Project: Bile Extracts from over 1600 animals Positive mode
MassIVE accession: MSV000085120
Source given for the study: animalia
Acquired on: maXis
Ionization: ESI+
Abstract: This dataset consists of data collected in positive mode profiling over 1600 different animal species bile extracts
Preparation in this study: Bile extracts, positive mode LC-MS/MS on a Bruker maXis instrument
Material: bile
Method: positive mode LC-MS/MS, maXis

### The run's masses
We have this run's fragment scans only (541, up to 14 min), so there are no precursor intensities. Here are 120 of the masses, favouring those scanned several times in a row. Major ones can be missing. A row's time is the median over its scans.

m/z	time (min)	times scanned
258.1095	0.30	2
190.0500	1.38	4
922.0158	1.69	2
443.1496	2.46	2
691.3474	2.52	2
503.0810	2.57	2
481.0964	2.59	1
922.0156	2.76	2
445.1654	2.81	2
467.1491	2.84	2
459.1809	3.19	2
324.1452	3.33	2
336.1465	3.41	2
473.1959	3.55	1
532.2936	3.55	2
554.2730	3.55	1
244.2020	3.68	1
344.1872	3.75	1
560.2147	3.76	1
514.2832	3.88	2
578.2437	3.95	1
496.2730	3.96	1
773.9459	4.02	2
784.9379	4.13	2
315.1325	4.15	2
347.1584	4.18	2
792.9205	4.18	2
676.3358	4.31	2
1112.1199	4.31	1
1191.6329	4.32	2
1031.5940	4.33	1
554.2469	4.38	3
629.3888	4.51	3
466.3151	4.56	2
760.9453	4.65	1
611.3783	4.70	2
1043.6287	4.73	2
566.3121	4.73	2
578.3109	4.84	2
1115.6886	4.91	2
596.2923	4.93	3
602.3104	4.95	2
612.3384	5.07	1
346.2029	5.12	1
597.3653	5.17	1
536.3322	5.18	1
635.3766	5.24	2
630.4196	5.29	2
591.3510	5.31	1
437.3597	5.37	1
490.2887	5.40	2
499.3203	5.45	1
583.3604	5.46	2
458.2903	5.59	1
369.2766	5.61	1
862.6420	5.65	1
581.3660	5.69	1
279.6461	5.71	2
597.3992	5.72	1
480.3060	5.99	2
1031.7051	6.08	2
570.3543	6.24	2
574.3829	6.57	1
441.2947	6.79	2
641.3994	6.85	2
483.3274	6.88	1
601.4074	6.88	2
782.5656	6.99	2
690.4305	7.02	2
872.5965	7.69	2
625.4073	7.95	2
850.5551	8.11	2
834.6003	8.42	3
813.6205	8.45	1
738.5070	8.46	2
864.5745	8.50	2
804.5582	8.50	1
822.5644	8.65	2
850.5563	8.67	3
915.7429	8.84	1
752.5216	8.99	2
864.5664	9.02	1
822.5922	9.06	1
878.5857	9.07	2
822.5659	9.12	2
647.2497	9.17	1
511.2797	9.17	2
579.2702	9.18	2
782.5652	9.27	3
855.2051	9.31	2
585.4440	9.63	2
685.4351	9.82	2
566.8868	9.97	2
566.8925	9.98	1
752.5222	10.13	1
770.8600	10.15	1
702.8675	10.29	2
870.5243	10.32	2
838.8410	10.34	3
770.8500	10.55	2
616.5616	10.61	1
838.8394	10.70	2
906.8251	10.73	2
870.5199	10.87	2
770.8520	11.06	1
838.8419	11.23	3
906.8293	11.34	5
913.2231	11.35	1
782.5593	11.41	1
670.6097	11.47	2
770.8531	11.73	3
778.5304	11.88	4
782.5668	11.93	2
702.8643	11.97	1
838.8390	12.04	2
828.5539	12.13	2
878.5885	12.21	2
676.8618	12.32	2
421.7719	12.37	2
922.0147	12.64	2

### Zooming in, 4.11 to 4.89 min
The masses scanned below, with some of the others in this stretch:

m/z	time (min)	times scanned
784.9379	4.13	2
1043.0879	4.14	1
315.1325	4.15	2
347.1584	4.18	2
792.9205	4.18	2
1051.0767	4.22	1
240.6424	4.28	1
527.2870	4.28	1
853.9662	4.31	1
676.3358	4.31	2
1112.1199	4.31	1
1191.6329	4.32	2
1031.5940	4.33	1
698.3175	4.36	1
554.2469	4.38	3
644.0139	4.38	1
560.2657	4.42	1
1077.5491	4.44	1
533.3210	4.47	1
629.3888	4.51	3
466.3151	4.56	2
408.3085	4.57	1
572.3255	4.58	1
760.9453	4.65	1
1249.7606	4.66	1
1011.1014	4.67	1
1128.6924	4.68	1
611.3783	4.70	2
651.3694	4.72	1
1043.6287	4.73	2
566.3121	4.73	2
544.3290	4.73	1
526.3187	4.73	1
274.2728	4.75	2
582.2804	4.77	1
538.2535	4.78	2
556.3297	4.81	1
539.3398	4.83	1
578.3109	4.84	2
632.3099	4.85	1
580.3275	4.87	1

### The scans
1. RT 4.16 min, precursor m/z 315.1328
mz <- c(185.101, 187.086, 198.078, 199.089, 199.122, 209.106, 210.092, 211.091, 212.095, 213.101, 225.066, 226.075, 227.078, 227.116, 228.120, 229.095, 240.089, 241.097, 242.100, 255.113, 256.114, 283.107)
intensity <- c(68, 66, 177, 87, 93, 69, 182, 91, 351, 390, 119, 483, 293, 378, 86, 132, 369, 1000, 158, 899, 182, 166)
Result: Likely formula C17H18N2O4 ([M+H]+, ion C17H19N2O4+).
Fragment ions:
- 187.086 C11H11N2O+
- 199.122 C13H15N2+
- 209.106 C14H13N2+
- 210.092 C14H12NO+
- 213.101 C13H13N2O+
- 225.066 C13H9N2O2+ loss of C4H10O2
- 227.116 C14H15N2O+ loss of C3H4O3
- 229.095 C13H13N2O2+ loss of C4H6O2
- 241.097 C14H13N2O2+ loss of C3H6O2
- 255.113 C15H15N2O2+ loss of C2H4O2
- 283.107 C16H15N2O3+ loss of CH4O

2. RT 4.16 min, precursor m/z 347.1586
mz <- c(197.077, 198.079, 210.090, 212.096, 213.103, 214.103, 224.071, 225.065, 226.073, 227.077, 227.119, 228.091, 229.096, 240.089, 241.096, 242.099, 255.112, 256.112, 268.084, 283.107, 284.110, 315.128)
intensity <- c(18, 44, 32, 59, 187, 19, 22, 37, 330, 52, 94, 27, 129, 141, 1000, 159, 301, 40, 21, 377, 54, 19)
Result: Likely formula C18H22N2O5 ([M+H]+, ion C18H23N2O5+).
Fragment ions:
- 213.103 C13H13N2O+
- 227.119 C14H15N2O+
- 229.096 C13H13N2O2+
- 241.096 C14H13N2O2+
- 255.112 C15H15N2O2+ loss of C3H8O3
- 283.107 C16H15N2O3+

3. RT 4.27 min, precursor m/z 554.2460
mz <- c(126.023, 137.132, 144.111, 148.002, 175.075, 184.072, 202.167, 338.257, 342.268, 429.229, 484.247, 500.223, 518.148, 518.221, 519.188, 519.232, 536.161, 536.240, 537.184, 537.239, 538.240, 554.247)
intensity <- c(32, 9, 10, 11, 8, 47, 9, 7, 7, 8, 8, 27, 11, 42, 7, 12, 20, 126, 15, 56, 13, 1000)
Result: Small ions: 144.111 C6H14N3O+, 137.132 C10H17+.

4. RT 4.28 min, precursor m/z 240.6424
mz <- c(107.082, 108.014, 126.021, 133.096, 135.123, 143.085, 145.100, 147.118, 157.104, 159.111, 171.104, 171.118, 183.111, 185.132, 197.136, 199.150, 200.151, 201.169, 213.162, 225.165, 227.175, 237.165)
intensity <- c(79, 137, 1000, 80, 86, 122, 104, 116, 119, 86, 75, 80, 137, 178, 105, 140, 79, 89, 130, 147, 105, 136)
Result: Unassigned.

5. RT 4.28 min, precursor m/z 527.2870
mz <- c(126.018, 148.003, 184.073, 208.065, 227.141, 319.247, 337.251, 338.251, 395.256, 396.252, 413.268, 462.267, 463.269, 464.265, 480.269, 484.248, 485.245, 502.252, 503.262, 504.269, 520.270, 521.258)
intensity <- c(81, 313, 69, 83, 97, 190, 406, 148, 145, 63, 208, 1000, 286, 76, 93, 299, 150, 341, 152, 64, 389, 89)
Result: Composition C27H43O10+; not identified further. This scan alone may not settle the call. Some main peaks are unassigned, so the spectrum may be mixed.

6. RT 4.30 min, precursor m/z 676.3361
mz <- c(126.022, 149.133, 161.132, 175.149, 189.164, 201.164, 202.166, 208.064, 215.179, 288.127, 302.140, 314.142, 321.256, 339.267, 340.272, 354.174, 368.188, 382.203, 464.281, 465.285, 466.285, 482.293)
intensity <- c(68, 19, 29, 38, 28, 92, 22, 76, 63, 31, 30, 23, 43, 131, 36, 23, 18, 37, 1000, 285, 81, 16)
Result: Level 3: related to the [M+H]+ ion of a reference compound, CC(CCC(=O)O)C1CCC2C3CCC4CC(OC5OC(C(=O)O)C(O)C(O)C5O)CCC4(C)C3CC(O)C12C, with +C2H5NO2S (+107.0041 Da). (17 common, 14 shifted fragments) Formula C32H53NO12S, [M+H]+. Likely change: taurine added as an amide. The link is tentative.
Fragment ions:
- 149.133 C11H17+
- 161.132 C12H17+
- 175.149 C13H19+
- 189.164 C14H21+
- 201.164 C15H21+
- 215.179 C16H23+
- 321.256 C24H33+
- 339.267 C24H35O+

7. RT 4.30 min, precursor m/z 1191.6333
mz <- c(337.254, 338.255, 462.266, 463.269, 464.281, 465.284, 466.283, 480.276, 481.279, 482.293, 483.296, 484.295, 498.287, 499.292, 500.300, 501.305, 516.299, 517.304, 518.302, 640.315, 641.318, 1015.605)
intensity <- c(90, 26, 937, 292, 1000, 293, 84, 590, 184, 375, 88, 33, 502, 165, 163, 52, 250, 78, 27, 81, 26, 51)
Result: Tentative composition C60H96NaO22+. This ion alone may not settle the call.

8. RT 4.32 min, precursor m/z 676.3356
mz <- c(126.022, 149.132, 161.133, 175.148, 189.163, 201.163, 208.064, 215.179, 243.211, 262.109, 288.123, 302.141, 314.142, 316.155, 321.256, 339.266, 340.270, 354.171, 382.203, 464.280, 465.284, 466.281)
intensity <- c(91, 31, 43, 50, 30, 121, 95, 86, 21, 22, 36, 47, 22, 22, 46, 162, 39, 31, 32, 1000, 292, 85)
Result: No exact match. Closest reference: 23-carboxy-7-hydroxy-24-norcholan-3-yl b-D-glucopyranosiduronic acid, CC(CCC(=O)O)C1CCC2C3C(O)CC4CC(OC5OC(C(=O)O)C(O)C(O)C5O)CCC4(C)C3CCC12C ([M+H]+ 569.3320), shifted by +107.0041 (+C2H5NO2S). 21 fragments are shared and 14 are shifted. So [M+H]+ of C32H53NO12S. Reads as taurine added as an amide. Treat the relationship as a lead only.
Fragment ions:
- 149.132 C11H17+
- 161.133 C12H17+
- 175.148 C13H19+
- 189.163 C14H21+
- 201.163 C15H21+
- 215.179 C16H23+
- 243.211 C18H27+
- 321.256 C24H33+
- 339.266 C24H35O+

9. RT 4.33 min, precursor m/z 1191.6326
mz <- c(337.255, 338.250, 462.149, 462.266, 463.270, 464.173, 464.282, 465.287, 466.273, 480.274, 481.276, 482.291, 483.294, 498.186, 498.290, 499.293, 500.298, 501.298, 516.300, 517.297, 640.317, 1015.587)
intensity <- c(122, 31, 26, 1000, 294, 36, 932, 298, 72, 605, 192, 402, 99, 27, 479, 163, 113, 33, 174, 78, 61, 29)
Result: Composition C60H96NaO22+; not identified further. This ion alone may not settle the call.

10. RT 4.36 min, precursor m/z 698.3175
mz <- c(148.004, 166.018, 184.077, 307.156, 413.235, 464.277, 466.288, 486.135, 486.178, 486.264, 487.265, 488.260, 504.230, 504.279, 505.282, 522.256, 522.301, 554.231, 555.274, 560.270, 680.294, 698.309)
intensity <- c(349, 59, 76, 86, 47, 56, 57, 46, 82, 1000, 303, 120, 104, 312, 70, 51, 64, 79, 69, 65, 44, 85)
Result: Elutes with scan 6, and together they fit one molecule, C32H53NO12S, as [M+H]+ there and [M+Na]+ here. That would make the ion C32H53NNaO12S+.
Fragment ions:
- 166.018 C4H8NO4S+
- 486.135 C19H29NNaO10S+
- 698.309 C32H53NNaO12S+ (precursor)

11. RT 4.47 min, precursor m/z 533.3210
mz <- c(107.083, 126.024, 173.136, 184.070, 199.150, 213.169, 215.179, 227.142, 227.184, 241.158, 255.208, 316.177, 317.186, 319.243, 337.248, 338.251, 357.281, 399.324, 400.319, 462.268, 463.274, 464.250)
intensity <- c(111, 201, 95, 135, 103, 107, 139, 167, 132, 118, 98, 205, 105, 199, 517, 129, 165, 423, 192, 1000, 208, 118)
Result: Likely Taurocholic acid, CC(CCC(=O)NCCS(=O)(=O)O)C1CCC2C3C(O)CC4CC(O)CCC4(C)C3CC(O)C12C or a close isomer (C26H45NO7S, [M+NH4]+). Class: Steroids and steroid derivatives.
Fragment ions:
- 107.083 C3H11N2O2+
- 173.136 C10H21S+
- 199.150 C12H23S+
- 213.169 C13H25S+
- 215.179 C16H23+
- 227.142 C16H19O+
- 227.184 C14H27S+
- 241.158 C17H21O+
- 316.177 C15H26NO6+
- 317.186 C15H29N2O3S+
- 399.324 C22H43N2O4+
- 462.268 C26H40NO4S+

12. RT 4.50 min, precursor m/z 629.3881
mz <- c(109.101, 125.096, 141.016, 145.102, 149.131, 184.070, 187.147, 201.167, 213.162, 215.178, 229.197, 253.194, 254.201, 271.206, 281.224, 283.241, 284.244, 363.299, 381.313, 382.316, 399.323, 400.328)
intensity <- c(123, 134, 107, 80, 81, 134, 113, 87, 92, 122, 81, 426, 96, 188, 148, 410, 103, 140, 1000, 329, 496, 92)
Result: Likely formula C33H56O11 ([M+H]+, ion C33H57O11+). Class: Steroids and steroid derivatives. This scan alone may not settle the call.
Fragment ions:
- 109.101 C8H13+
- 125.096 C8H13O+
- 145.102 C11H13+
- 187.147 C14H19+
- 213.162 C16H21+
- 215.178 C16H23+
- 253.194 C19H25+
- 271.206 C19H27O+
- 281.224 C21H29+
- 283.241 C21H31+
- 399.323 C27H43O2+

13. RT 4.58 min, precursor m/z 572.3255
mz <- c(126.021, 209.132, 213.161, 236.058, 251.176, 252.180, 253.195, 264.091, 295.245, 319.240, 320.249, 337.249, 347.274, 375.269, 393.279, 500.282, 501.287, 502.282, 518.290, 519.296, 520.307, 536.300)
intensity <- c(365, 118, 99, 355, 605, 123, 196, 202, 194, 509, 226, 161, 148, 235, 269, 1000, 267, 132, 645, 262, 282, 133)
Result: Composition C29H50NO8S+; not identified further. Class: Steroids and steroid derivatives.
Fragment ions:
- 126.021 C2H8NO3S+
- 209.132 C16H17+
- 236.058 C8H14NO5S+
- 253.195 C19H25+
- 264.091 C10H18NO5S+
- 295.245 C19H35S+
- 500.282 C29H42NO4S+
- 502.282 C25H44NO7S+ loss of C4H6O
- 518.290 C29H44NO5S+ loss of 3 H2O
- 536.300 C29H46NO6S+ loss of 2 H2O

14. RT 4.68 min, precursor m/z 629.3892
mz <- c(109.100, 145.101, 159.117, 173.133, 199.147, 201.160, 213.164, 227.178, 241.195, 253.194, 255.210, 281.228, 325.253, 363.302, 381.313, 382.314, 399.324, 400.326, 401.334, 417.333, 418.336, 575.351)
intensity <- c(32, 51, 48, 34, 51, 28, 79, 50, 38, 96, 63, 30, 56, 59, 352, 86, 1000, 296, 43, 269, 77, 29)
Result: Likely formula C33H56O11 ([M+H]+, ion C33H57O11+). Class: Steroids and steroid derivatives.
Fragment ions:
- 145.101 C11H13+
- 159.117 C12H15+
- 199.147 C15H19+
- 213.164 C16H21+
- 227.178 C17H23+
- 253.194 C19H25+
- 255.210 C19H27+
- 325.253 C23H33O+
- 399.324 C27H43O2+
- 417.333 C27H45O3+

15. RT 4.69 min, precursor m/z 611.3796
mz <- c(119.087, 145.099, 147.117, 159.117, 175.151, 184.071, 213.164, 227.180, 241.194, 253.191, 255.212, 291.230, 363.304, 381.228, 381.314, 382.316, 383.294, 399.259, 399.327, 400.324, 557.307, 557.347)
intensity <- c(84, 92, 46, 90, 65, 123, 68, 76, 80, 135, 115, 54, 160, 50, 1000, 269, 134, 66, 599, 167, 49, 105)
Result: Composition C33H55O10+; not identified further. Class: Steroids and steroid derivatives.
Fragment ions:
- 119.087 C9H11+
- 147.117 C11H15+
- 159.117 C12H15+
- 213.164 C16H21+
- 227.180 C17H23+
- 241.194 C18H25+
- 255.212 C19H27+
- 291.230 C19H31O2+
- 381.228 C21H33O6+
- 381.314 C27H41O+
- 383.294 C26H39O2+
- 399.259 C18H39O9+
- 399.327 C27H43O2+
- 557.347 C33H49O7+ loss of 3 H2O

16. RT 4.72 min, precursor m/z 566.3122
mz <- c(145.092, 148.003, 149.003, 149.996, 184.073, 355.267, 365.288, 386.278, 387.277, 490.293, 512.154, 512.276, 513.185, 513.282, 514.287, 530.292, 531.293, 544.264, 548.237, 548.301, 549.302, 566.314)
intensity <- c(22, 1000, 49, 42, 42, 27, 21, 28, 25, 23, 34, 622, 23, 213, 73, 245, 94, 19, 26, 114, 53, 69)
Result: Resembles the [M+Na]+ spectrum of (((3a,7a,14a)-3,7,14-trihydroxy-24-oxocholan-24-yl)amino)ethanesulfonic acid (CC(CCC(=O)NCCS(=O)(=O)O)C1CCC2(O)C3C(O)CC4CC(O)CCC4(C)C3CCC12C, m/z 538.2809); the precursor differs by +C2H4. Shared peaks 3, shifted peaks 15. That gives C28H49NO7S ([M+Na]+). The link is tentative.
Fragment ions:
- 149.003 C6H6NaOS+
- 548.301 C28H47NNaO6S+ loss of H2O
- 566.314 C28H49NNaO7S+ (precursor)

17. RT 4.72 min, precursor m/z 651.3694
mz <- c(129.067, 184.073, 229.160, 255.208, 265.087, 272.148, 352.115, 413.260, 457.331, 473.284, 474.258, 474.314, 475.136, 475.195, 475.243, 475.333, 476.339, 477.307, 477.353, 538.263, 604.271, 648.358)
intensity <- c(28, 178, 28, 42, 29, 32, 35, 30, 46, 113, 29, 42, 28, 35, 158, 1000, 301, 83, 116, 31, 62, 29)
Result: Composition C33H56NaO11+; not identified further. This scan alone may not settle the call. Some main peaks are unassigned, so the spectrum may be mixed.

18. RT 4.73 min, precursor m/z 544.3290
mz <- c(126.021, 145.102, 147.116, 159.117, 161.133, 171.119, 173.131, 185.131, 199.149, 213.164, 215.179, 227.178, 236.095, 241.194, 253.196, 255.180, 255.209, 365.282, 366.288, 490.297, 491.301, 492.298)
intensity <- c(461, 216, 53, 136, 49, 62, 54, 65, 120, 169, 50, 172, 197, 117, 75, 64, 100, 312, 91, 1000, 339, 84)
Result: Appears at about the same time as scan 16, and together they fit one molecule, C28H49NO7S, as [M+Na]+ there and [M+H]+ here. The ion is then C28H50NO7S+.
Fragment ions:
- 126.021 C2H8NO3S+
- 145.102 C11H13+
- 147.116 C11H15+
- 159.117 C12H15+
- 161.133 C12H17+
- 171.119 C10H19S+
- 173.131 C13H17+
- 185.131 C14H17+
- 199.149 C15H19+
- 213.164 C16H21+
- 215.179 C16H23+
- 227.178 C17H23+
- 236.095 C9H18NO4S+
- 241.194 C18H25+
- 255.209 C19H27+
- 365.282 C26H37O+
- 490.297 C28H44NO4S+ loss of 3 H2O

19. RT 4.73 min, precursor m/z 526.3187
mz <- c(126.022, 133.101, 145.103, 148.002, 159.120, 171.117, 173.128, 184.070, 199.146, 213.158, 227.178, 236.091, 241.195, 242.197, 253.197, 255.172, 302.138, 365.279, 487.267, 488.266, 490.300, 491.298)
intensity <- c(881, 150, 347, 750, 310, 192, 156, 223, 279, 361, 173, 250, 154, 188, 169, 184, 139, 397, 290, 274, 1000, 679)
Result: Composition C28H48NO6S+; not identified further. Class: Steroids and steroid derivatives.
Fragment ions:
- 126.022 C2H8NO3S+
- 133.101 C10H13+
- 145.103 C8H17S+
- 159.120 C9H19S+
- 171.117 C13H15+
- 227.178 C17H23+
- 236.091 C12H14NO4+
- 241.195 C18H25+
- 255.172 C18H23O+
- 490.300 C28H44NO4S+ loss of 2 H2O

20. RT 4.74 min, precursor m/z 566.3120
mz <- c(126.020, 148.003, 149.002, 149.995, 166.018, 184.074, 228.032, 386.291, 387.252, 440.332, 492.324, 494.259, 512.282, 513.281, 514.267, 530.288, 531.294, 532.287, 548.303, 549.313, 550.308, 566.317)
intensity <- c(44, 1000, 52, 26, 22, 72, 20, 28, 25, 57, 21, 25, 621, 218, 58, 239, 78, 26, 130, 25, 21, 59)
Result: Likely formula C28H49NO7S ([M+Na]+, ion C28H49NNaO7S+). Class: Steroids and steroid derivatives.
Candidates for C28H49NO7S [M+Na]+, with the chance of each:
- CCC1C(O)C2C3CCC(C(C)CCC(=O)NCCS(=O)(=O)O)C3(C)CC(O)C2C2(C)CCC(O)CC12: 0.09
- CC12CCC(O)CC1CC(O)C1C2CC(O)C2(C)C1CCC2(C)C(C)(C)CCC(=O)NCCS(=O)(=O)O: 0.03
- other: 0.88
Fragment ions:
- 149.002 C6H6NaOS+
- 513.281 C25H46NaO7S+ loss of C3H3N
- 548.303 C28H47NNaO6S+ loss of H2O
- 566.317 C28H49NNaO7S+ (precursor)

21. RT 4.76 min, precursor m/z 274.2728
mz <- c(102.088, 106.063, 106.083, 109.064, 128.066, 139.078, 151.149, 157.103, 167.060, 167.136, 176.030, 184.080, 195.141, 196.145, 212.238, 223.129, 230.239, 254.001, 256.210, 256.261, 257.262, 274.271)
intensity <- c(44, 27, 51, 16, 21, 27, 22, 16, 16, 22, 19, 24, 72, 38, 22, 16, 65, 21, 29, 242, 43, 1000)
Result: Tentative composition C16H36NO2+.

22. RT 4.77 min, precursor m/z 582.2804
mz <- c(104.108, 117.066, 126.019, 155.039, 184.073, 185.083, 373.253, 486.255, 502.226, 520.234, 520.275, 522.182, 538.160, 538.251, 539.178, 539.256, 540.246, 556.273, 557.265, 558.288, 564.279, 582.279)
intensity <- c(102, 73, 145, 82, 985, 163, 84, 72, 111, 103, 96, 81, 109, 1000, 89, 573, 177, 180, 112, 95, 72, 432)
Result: Small ions: 126.019 C5H4NO3+, 104.108 C5H14NO+.

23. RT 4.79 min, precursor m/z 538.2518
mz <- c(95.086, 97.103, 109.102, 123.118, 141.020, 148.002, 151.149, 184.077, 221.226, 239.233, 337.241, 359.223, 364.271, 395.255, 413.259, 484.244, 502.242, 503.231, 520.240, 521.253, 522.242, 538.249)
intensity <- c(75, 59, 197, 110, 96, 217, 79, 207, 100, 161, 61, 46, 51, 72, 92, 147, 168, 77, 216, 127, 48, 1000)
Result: Losses from the precursor: H2O to 520.240. Small ions: 151.149 C11H19+, 109.102 C8H13+, 95.086 C7H11+. Candidate ion formulas, none certain: C27H35F3N3O5+ 0.11.

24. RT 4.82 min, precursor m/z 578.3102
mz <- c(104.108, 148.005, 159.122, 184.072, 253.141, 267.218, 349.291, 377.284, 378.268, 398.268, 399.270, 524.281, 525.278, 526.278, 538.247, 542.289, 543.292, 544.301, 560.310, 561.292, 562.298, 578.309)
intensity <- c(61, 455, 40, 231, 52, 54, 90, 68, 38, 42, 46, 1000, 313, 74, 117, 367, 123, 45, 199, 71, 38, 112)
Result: Likely formula C29H49NO7S ([M+Na]+, ion C29H49NNaO7S+). Class: Steroids and steroid derivatives.
Candidates for C29H49NO7S [M+Na]+, with the chance of each:
- CC(=CCCC(C)C1CCC2C3C(O)CC4CC(O)CCC4(C)C3CC(O)C12C)C(=O)NCCS(=O)(=O)O (in silico): 0.14
- other: 0.86
Fragment ions:
- 104.108 C5H14NO+
- 578.309 C29H49NNaO7S+ (precursor)

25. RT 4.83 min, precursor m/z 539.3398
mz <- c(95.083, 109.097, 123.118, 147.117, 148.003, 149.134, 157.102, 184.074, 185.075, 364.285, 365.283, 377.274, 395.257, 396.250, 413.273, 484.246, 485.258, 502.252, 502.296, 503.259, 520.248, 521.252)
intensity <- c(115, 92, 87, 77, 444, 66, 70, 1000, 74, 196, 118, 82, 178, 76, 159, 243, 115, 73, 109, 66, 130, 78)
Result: Small ions: 147.117 C11H15+.

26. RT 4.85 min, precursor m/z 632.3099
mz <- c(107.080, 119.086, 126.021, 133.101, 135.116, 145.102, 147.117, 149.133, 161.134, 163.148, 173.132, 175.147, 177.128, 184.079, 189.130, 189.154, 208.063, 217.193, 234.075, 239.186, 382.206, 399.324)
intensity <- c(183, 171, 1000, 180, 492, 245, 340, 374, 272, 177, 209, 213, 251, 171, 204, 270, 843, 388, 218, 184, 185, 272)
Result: Small ions: 163.148 C12H19+, 149.133 C11H17+, 147.117 C11H15+, 133.101 C10H13+, 119.086 C9H11+, 107.080 C3H11N2O2+.

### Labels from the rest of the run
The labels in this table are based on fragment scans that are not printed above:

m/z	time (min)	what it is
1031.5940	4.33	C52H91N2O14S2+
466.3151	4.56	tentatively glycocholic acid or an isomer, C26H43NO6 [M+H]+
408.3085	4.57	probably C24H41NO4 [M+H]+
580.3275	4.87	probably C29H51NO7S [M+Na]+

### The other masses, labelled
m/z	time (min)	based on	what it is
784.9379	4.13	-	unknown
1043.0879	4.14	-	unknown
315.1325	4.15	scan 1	probably C17H18N2O4 [M+H]+
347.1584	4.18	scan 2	probably C18H22N2O5 [M+H]+
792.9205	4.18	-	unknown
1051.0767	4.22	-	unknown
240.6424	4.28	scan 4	unknown
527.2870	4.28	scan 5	probably C27H43O10+ (the spectrum may be mixed)
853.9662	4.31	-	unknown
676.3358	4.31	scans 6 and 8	probably C32H53NO12S [M+H]+
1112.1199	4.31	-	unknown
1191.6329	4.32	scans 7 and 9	tentatively C60H96NaO22+
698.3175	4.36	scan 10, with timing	probably [M+Na]+ of the molecule that gives 676.3358 (C32H53NO12S)
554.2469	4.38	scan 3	unknown
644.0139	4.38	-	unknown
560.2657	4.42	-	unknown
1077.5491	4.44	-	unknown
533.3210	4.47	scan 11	likely Taurocholic acid or an isomer, C26H45NO7S [M+NH4]+
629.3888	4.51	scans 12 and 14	probably C33H56O11 [M+H]+
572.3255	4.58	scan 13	C29H50NO8S+
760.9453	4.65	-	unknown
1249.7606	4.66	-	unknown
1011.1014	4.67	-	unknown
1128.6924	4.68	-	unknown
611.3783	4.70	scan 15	C33H55O10+
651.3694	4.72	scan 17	probably C33H56NaO11+ (the spectrum may be mixed)
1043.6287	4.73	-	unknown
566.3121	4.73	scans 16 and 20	probably C28H49NO7S [M+Na]+
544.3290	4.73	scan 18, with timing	probably [M+H]+ of the molecule that gives 566.3121 (C28H49NO7S)
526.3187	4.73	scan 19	C28H48NO6S+
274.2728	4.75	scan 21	tentatively C16H36NO2+
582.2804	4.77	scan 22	unknown
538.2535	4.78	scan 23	unknown
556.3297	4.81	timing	probably [M+H]+ of the molecule that gives 578.3109 (C29H49NO7S)
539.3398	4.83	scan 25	unknown
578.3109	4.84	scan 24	probably C29H49NO7S [M+Na]+
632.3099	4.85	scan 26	unknown

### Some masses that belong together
- At 4.31 min, 2 masses probably come from one molecule, C32H53NO12S: 676.3358 [M+H]+ and 698.3175 [M+Na]+.
- At 4.73 min, 2 masses probably come from one molecule, C28H49NO7S: 566.3121 [M+Na]+ and 544.3290 [M+H]+.
- At 4.84 min, 2 masses probably come from one molecule, C29H49NO7S: 578.3109 [M+Na]+ and 556.3297 [M+H]+.